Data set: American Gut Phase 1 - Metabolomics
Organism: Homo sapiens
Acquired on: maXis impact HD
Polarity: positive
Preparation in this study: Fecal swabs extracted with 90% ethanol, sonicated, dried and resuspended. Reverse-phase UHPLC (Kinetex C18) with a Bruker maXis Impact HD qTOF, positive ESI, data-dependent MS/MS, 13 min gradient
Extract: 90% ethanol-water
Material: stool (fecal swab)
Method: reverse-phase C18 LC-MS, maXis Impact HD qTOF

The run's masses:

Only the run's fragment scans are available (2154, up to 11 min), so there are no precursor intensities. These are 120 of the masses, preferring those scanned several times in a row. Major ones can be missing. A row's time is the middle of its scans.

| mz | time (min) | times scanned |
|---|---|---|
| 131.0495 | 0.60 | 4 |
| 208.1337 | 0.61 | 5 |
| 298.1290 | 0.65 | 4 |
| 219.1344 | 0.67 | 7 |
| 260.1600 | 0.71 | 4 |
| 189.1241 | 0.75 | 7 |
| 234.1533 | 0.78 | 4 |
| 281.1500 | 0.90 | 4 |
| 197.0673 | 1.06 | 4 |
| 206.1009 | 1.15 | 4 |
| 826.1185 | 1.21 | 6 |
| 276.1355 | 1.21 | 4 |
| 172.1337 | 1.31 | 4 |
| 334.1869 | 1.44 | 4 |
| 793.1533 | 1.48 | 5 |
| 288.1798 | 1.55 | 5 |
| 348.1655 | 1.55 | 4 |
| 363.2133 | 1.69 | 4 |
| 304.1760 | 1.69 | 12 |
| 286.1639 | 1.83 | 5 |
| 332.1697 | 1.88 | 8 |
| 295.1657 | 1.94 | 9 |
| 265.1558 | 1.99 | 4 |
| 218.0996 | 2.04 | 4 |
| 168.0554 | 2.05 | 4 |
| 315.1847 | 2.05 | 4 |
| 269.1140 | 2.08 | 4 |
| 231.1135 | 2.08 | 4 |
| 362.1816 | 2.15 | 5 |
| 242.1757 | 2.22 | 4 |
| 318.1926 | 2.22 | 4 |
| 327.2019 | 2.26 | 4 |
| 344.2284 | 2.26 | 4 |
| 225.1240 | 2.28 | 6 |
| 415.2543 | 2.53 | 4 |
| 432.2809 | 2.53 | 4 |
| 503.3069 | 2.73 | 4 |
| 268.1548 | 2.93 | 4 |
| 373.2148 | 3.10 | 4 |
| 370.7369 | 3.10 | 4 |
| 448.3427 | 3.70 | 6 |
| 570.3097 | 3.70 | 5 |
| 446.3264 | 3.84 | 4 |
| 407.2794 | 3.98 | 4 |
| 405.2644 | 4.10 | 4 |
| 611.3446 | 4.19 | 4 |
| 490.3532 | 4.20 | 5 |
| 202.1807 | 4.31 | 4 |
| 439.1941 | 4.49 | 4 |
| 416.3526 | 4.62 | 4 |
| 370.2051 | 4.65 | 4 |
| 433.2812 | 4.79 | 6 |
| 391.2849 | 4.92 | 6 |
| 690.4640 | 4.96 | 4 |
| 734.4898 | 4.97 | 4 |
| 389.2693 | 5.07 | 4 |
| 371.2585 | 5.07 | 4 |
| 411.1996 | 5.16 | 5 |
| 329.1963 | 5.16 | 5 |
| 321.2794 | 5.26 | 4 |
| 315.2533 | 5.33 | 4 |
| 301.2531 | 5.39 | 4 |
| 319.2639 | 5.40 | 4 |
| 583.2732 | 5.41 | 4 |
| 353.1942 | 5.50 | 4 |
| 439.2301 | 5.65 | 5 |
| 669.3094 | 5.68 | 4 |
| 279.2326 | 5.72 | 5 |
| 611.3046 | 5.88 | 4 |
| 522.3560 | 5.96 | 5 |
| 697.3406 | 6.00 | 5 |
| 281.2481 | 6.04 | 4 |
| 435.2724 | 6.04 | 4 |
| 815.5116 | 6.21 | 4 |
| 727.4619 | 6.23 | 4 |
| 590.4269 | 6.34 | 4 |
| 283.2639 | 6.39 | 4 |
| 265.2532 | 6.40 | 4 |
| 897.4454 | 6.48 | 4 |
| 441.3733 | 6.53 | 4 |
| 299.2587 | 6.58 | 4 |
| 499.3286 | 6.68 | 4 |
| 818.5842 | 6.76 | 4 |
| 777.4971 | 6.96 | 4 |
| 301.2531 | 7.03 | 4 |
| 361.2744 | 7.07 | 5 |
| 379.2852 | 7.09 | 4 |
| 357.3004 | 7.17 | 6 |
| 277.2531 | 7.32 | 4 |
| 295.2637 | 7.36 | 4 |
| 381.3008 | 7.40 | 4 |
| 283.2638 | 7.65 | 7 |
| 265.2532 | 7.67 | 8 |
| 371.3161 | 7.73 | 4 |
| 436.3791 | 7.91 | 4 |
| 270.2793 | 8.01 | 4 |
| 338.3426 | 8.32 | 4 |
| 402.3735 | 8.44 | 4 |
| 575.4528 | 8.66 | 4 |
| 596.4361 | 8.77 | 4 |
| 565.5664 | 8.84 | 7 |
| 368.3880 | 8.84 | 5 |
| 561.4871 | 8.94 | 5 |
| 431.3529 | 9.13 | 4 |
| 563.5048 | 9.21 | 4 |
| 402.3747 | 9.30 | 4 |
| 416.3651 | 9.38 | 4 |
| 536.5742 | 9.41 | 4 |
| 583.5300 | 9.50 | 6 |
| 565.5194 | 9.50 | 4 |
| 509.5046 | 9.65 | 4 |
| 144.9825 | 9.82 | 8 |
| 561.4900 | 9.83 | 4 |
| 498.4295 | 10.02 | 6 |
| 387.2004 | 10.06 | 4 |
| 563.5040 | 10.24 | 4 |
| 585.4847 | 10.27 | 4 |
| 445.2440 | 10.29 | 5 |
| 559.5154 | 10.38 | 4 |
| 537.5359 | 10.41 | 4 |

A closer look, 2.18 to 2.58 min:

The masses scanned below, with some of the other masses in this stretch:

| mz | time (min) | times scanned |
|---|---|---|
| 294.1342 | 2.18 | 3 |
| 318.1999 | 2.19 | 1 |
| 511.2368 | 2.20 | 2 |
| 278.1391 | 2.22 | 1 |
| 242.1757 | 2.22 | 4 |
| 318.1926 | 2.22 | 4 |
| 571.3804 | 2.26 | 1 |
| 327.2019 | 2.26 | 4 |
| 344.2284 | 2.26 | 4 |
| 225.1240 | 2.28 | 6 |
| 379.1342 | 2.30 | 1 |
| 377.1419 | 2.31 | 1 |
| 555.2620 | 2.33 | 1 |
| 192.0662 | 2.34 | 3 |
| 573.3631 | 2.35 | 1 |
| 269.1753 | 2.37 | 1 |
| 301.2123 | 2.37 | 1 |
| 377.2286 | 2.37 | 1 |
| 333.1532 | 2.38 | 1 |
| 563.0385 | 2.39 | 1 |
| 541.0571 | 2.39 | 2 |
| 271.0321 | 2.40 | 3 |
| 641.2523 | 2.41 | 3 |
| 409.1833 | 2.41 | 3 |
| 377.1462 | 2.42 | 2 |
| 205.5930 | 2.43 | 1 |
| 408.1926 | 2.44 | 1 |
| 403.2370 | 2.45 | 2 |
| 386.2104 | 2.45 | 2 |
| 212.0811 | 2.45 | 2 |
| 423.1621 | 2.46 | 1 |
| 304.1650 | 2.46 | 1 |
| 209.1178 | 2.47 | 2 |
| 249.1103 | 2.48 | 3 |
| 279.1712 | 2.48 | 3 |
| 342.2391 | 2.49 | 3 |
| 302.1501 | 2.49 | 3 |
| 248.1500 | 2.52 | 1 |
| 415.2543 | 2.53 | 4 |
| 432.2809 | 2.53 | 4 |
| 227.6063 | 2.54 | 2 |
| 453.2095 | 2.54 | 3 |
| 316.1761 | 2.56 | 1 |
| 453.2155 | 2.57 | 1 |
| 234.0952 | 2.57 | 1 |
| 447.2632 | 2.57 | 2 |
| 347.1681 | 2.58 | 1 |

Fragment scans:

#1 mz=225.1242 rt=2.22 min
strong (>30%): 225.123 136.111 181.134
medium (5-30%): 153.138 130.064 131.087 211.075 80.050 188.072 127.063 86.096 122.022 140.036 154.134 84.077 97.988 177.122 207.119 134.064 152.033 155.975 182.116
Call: Losses from the precursor: CO2 to 181.134. Ion formula C11H17N2O3+; adduct and structure open. A better scan would help confirm this.

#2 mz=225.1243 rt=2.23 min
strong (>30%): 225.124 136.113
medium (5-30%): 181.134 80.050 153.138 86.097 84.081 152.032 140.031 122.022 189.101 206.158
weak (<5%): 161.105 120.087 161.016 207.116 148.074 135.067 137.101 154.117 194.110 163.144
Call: Losses from the precursor: CO2 to 181.134. Likely formula C11H16N2O3 ([M+H]+, ion C11H17N2O3+). A better scan would help confirm this. (p = 0.89).
Possible structures for C11H16N2O3 [M+H]+ (probability):
- 11% NCCCCCn1c(C=O)ccc1C(=O)O (in silico)
- 89% none of these

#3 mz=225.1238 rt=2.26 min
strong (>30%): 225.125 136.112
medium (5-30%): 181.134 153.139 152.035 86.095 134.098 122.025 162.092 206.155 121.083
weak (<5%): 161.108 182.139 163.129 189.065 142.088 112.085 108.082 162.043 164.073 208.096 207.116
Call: Losses from the precursor: CO2 to 181.134. Fragment formulas: 181.134 C10H17N2O+, 153.139 C9H17N2+, 152.035 C7H6NO3+, 136.112 C9H14N+. Likely formula C11H16N2O3 ([M+H]+, ion C11H17N2O3+). (p = 0.90).
Possible structures for C11H16N2O3 [M+H]+ (probability):
- 12% NCCCCCn1c(C=O)ccc1C(=O)O (in silico)
- 88% none of these

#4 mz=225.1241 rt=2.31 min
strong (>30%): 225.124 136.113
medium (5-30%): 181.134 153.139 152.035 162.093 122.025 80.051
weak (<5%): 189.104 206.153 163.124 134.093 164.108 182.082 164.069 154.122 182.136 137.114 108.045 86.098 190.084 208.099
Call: Losses from the precursor: CO2 to 181.134. Tentative composition C11H17N2O3+. A better scan would help confirm this. (p = 0.86)

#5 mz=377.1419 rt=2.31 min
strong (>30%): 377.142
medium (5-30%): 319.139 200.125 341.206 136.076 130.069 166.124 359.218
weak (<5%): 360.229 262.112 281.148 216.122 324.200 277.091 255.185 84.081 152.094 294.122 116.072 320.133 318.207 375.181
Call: Small ions: 136.076 C8H10NO+, 84.081 C5H10N+.

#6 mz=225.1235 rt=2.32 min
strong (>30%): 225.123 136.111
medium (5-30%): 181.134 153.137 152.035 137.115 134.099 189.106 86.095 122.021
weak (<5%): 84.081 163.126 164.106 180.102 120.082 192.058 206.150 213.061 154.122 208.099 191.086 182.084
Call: Losses from the precursor: CO2 to 181.134. Ion formula C11H17N2O3+; adduct and structure open. A better scan would help confirm this. (p = 0.92)

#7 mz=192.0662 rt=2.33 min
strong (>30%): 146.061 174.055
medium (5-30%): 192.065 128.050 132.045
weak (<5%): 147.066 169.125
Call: Losses from the precursor: H2O to 174.055, CH2O2 to 146.061. Assigned ions: 174.055 C10H8NO2+, 146.061 C9H8NO+, 128.050 C9H6N+. [M+H]+ of C10H9NO3, probably (2-oxo-2,3-dihydro-1H-indol-3-yl)acetic acid, O=C(O)CC1C(O)=Nc2ccccc21. (p = 0.78). Likely class: Indoles and derivatives.
Possible structures for C10H9NO3 [M+H]+ (probability):
- 78% (2-oxo-2,3-dihydro-1H-indol-3-yl)acetic acid, O=C(O)CC1C(O)=Nc2ccccc21
- 3% 4-hydroxy-1,2-dihydroquinoline-2-carboxylic acid, O=C(O)C1C=C(O)c2ccccc2N1
- 19% none of these

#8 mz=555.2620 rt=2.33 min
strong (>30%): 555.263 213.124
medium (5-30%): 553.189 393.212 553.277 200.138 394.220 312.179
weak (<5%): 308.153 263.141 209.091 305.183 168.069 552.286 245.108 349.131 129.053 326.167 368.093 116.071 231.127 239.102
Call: Tentative composition C22H44NaO14+. Another ion of the same compound would help confirm this.

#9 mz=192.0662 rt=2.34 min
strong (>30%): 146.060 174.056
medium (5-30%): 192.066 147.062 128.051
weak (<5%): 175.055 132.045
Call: Losses from the precursor: H2O to 174.056, CH2O2 to 146.060. Tentatively (2-oxo-2,3-dihydro-1H-indol-3-yl)acetic acid, O=C(O)CC1C(O)=Nc2ccccc21 (C10H9NO3, [M+H]+). A better scan would help confirm this. (p = 0.55).
Possible structures for C10H9NO3 [M+H]+ (probability):
- 55% (2-oxo-2,3-dihydro-1H-indol-3-yl)acetic acid, O=C(O)CC1C(O)=Nc2ccccc21
- 4% 5-hydroxyindole-3-acetic acid, O=C(O)Cc1c[nH]c2ccc(O)cc12
- 41% none of these

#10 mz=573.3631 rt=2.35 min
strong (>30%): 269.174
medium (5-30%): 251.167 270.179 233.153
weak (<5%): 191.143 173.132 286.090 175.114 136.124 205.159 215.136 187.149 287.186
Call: Assigned ions: 269.174 C15H25O4+, 233.153 C15H21O2+, 191.143 C13H19O+. Ion formula C30H53O10+; adduct and structure open. (p = 0.95)

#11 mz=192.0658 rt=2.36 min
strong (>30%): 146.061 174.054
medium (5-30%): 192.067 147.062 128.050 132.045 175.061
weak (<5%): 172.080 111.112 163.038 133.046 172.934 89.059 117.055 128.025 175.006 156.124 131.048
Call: Losses from the precursor: H2O to 174.054, CH2O2 to 146.061. Tentatively (2-oxo-2,3-dihydro-1H-indol-3-yl)acetic acid, O=C(O)CC1C(O)=Nc2ccccc21 (C10H9NO3, [M+H]+). A better scan would help confirm this. (p = 0.57).
Possible structures for C10H9NO3 [M+H]+ (probability):
- 57% (2-oxo-2,3-dihydro-1H-indol-3-yl)acetic acid, O=C(O)CC1C(O)=Nc2ccccc21
- 4% 5-hydroxyindole-3-acetic acid, O=C(O)Cc1c[nH]c2ccc(O)cc12
- 39% none of these

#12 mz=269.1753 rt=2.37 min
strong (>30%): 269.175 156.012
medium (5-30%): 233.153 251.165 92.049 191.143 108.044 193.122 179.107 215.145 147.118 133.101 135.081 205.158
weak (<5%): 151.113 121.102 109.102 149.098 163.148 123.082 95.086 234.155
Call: Losses from the precursor: H2O to 251.165. Likely formula C15H24O4 ([M+H]+, ion C15H25O4+).

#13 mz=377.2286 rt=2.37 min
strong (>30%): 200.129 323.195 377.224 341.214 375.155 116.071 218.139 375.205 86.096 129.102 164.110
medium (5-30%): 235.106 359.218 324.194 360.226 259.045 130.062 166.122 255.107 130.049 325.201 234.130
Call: Losses from the precursor: H2O to 359.218. Small ions: 116.071 C5H10NO2+.

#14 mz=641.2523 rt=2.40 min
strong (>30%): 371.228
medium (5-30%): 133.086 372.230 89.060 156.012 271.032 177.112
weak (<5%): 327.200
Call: Small ions: 133.086 C6H13O3+, 89.060 C4H9O2+.

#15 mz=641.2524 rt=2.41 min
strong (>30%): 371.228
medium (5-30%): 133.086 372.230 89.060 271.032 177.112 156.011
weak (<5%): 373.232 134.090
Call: Small ions: 133.086 C6H13O3+, 89.060 C4H9O2+.

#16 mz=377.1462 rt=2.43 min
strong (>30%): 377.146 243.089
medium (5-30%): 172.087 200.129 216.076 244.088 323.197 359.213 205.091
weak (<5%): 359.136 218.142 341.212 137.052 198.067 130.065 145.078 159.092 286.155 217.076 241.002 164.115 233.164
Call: Tentatively Riboflavin, Cc1cc2nc3c(=O)[nH]c(=O)nc-3n(CC(O)C(O)C(O)CO)c2cc1C (C17H20N4O6, [M+H]+). (p = 0.58). Likely class: Pteridines and derivatives.
Possible structures for C17H20N4O6 [M+H]+ (probability):
- 58% Riboflavin, Cc1cc2nc3c(=O)[nH]c(=O)nc-3n(CC(O)C(O)C(O)CO)c2cc1C
- 6% Cc1ccc2c(nc3c(=O)[nH]c(=O)nc-3n2CC(O)C(O)C(O)CO)c1C
- 36% none of these

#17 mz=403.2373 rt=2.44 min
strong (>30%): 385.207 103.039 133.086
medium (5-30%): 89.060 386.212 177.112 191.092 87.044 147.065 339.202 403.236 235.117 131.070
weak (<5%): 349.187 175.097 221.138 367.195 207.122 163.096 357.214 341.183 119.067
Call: Reads as magnesium adduct ion (MgC14H36N4O6Na+). (p = 0.73)

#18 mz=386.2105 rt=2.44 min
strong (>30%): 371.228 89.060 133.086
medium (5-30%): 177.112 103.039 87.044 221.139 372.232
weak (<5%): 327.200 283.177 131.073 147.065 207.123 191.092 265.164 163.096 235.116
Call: Reads as magnesium adduct ion (MgC13H34N2O9+). A better scan would help confirm this. (p = 0.73)

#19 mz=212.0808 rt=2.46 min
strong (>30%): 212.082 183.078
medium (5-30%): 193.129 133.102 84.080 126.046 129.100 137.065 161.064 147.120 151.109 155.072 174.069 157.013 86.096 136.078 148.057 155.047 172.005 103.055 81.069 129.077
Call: Small ions: 133.102 C10H13+, 103.055 C8H7+.

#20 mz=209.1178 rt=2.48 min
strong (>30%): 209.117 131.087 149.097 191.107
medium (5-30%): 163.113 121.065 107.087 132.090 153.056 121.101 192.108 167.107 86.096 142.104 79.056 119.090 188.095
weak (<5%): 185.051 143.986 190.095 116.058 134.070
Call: Losses from the precursor: H2O to 191.107, CH2O2 to 163.113, C4H8 to 153.056, C2H4O2 to 149.097. Small ions: 167.107 C10H15O2+, 121.065 C8H9O+, 86.096 C5H12N+.

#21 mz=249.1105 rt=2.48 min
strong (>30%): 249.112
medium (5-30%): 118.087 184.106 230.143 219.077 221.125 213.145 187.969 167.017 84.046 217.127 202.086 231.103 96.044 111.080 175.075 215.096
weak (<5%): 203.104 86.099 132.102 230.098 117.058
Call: Small ions: 132.102 C6H14NO2+, 111.080 C7H11O+, 96.044 C5H6NO+.

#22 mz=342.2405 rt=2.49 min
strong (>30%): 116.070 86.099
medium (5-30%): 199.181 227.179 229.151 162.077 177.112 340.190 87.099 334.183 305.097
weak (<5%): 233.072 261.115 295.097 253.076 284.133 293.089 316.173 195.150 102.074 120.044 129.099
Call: Tentative composition C17H32N3O4+. A better scan would help confirm this. (p = 0.80).
Possible structures for C17H31N3O4 [M+H]+ (probability):
- 14% Leu-Ile-Pro, CCC(C)C(NC(=O)C(N)CC(C)C)C(=O)N1CCCC1C(=O)O
- 11% Leu-Leu-Pro, CC(C)CC(N)C(=O)NC(CC(C)C)C(=O)N1CCCC1C(=O)O
- 11% Ile-Leu-Pro, CCC(C)C(N)C(=O)NC(CC(C)C)C(=O)N1CCCC1C(=O)O
- 10% Ile-Ile-Pro, CCC(C)C(N)C(=O)NC(C(=O)N1CCCC1C(=O)O)C(C)CC
- 54% none of these

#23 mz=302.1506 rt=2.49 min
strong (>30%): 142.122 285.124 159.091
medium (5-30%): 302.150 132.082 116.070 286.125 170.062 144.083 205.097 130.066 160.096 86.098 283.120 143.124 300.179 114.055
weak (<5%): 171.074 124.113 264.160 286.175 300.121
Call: Losses from the precursor: NH3 to 285.124. [M+H]+ of C16H19N3O3; a weak lead is trp-pro, NC(Cc1c[nH]c2ccccc12)C(=O)N1CCCC1C(=O)O or something close to it. A better scan would help confirm this. (p = 0.69).
Possible structures for C16H19N3O3 [M+H]+ (probability):
- 46% trp-pro, NC(Cc1c[nH]c2ccccc12)C(=O)N1CCCC1C(=O)O
- 5% NC(Cc1cc2ccccc2[nH]1)C(=O)N1CCCC1C(=O)O
- 49% none of these

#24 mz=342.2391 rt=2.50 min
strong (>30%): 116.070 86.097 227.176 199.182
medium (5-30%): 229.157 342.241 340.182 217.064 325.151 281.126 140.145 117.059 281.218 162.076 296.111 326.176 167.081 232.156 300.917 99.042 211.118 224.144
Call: Peaks explained: 227.176 C12H23N2O2+, 140.145 C9H18N+, 116.070 C5H10NO2+, 86.097 C5H12N+. Likely formula C17H31N3O4 ([M+H]+, ion C17H32N3O4+). (p = 0.79).
Possible structures for C17H31N3O4 [M+H]+ (probability):
- 19% Ile-Ile-Pro, CCC(C)C(N)C(=O)NC(C(=O)N1CCCC1C(=O)O)C(C)CC
- 17% Leu-Ile-Pro, CCC(C)C(NC(=O)C(N)CC(C)C)C(=O)N1CCCC1C(=O)O
- 15% Leu-Leu-Pro, CC(C)CC(N)C(=O)NC(CC(C)C)C(=O)N1CCCC1C(=O)O
- 15% Ile-Leu-Pro, CCC(C)C(N)C(=O)NC(CC(C)C)C(=O)N1CCCC1C(=O)O
- 34% none of these

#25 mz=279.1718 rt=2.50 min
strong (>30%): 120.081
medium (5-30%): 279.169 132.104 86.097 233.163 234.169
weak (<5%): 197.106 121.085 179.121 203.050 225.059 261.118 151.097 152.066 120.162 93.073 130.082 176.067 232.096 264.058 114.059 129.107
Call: Likely formula C15H22N2O3 ([M+H]+, ion C15H23N2O3+). A better scan would help confirm this. (p = 0.85)

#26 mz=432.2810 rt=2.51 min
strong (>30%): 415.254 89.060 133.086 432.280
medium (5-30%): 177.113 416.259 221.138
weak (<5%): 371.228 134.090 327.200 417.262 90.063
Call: Losses from the precursor: NH3 to 415.254. Assigned product ions: 415.254 C18H39O10+, 133.086 C6H13O3+, 89.060 C4H9O2+. [M+NH4]+ of C18H38O10, probably Nonaethylene glycol, OCCOCCOCCOCCOCCOCCOCCOCCOCCO. (p = 0.87). Likely class: Organooxygen compounds.
Possible structures for C18H38O10 [M+NH4]+ (probability):
- 87% Nonaethylene glycol, OCCOCCOCCOCCOCCOCCOCCOCCOCCO
- 13% none of these

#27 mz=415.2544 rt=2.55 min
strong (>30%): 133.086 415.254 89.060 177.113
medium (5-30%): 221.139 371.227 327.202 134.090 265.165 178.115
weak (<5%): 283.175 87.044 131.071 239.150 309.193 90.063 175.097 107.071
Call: Elutes with scan 26, and together they fit one molecule, C18H38O10, as [M+NH4]+ there and [M+H]+ here. Fragments: 177.113 C8H17O4+, 133.086 C6H13O3+, 89.060 C4H9O2+. C18H38O10, seen as [M+H]+. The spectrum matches Nonaethylene glycol, C(COCCOCCOCCO)OCCOCCOCCOCCOCCO (MSI level 2). (Organic oxygen compounds > Organooxygen compounds)

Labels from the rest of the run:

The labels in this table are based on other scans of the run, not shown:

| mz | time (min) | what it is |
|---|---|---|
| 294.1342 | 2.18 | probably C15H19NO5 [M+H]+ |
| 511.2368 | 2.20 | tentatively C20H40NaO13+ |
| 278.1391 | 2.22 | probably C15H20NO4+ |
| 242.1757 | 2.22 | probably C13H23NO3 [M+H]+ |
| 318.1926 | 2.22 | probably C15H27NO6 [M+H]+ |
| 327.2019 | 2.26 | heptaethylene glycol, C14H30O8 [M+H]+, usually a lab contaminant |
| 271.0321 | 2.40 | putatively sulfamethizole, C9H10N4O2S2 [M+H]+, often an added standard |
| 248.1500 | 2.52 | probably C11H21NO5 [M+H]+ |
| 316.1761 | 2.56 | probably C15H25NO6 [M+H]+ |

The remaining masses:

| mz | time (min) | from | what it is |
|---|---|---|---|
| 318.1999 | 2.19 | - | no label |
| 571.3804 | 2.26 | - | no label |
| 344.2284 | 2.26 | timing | probably [M+NH4]+ of the molecule that gives 327.2019 (heptaethylene glycol), usually a lab contaminant |
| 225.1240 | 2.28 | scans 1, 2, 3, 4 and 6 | probably C11H16N2O3 [M+H]+ |
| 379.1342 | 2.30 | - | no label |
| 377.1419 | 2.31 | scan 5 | no label |
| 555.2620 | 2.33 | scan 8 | tentatively C22H44NaO14+ |
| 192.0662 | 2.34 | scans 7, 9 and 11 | likely (2-oxo-2,3-dihydro-1H-indol-3-yl)acetic acid, C10H9NO3 [M+H]+ |
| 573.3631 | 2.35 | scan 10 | C30H53O10+ |
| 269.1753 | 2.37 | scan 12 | probably C15H24O4 [M+H]+ |
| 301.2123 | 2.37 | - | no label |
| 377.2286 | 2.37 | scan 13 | no label |
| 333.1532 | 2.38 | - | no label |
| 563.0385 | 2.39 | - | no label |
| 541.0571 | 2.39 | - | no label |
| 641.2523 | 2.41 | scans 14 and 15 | no label |
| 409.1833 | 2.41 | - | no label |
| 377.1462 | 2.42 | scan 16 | tentatively Riboflavin, C17H20N4O6 [M+H]+ |
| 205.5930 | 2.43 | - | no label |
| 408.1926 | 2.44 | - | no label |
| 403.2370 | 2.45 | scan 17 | probably a magnesium adduct ion |
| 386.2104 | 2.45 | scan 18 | probably a magnesium adduct ion |
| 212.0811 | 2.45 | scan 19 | no label |
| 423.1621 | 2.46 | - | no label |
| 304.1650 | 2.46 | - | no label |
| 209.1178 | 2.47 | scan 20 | no label |
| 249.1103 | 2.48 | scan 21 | no label |
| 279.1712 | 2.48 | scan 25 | probably C15H22N2O3 [M+H]+ |
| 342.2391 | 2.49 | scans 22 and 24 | probably C17H31N3O4 [M+H]+ |
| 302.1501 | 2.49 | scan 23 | tentatively trp-pro or an isomer, C16H19N3O3 [M+H]+ |
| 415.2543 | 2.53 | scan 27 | putatively Nonaethylene glycol, C18H38O10 [M+H]+, usually a lab contaminant |
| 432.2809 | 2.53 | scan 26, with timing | probably [M+NH4]+ of the molecule that gives 415.2543 (putatively Nonaethylene glycol), usually a lab contaminant |
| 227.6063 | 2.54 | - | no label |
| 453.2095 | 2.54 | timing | probably [M+K]+ of the molecule that gives 415.2543 (putatively Nonaethylene glycol), usually a lab contaminant |
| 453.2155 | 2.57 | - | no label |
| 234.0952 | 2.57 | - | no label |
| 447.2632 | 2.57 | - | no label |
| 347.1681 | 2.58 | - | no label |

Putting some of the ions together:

- At 2.26 min, 2 masses probably come from one molecule, heptaethylene glycol (C14H30O8), usually a lab contaminant: 327.2019 [M+H]+ and 344.2284 [M+NH4]+.
- At 2.53 min, 3 masses probably come from one molecule, putatively Nonaethylene glycol (C18H38O10), usually a lab contaminant: 415.2543 [M+H]+, 432.2809 [M+NH4]+ and 453.2095 [M+K]+.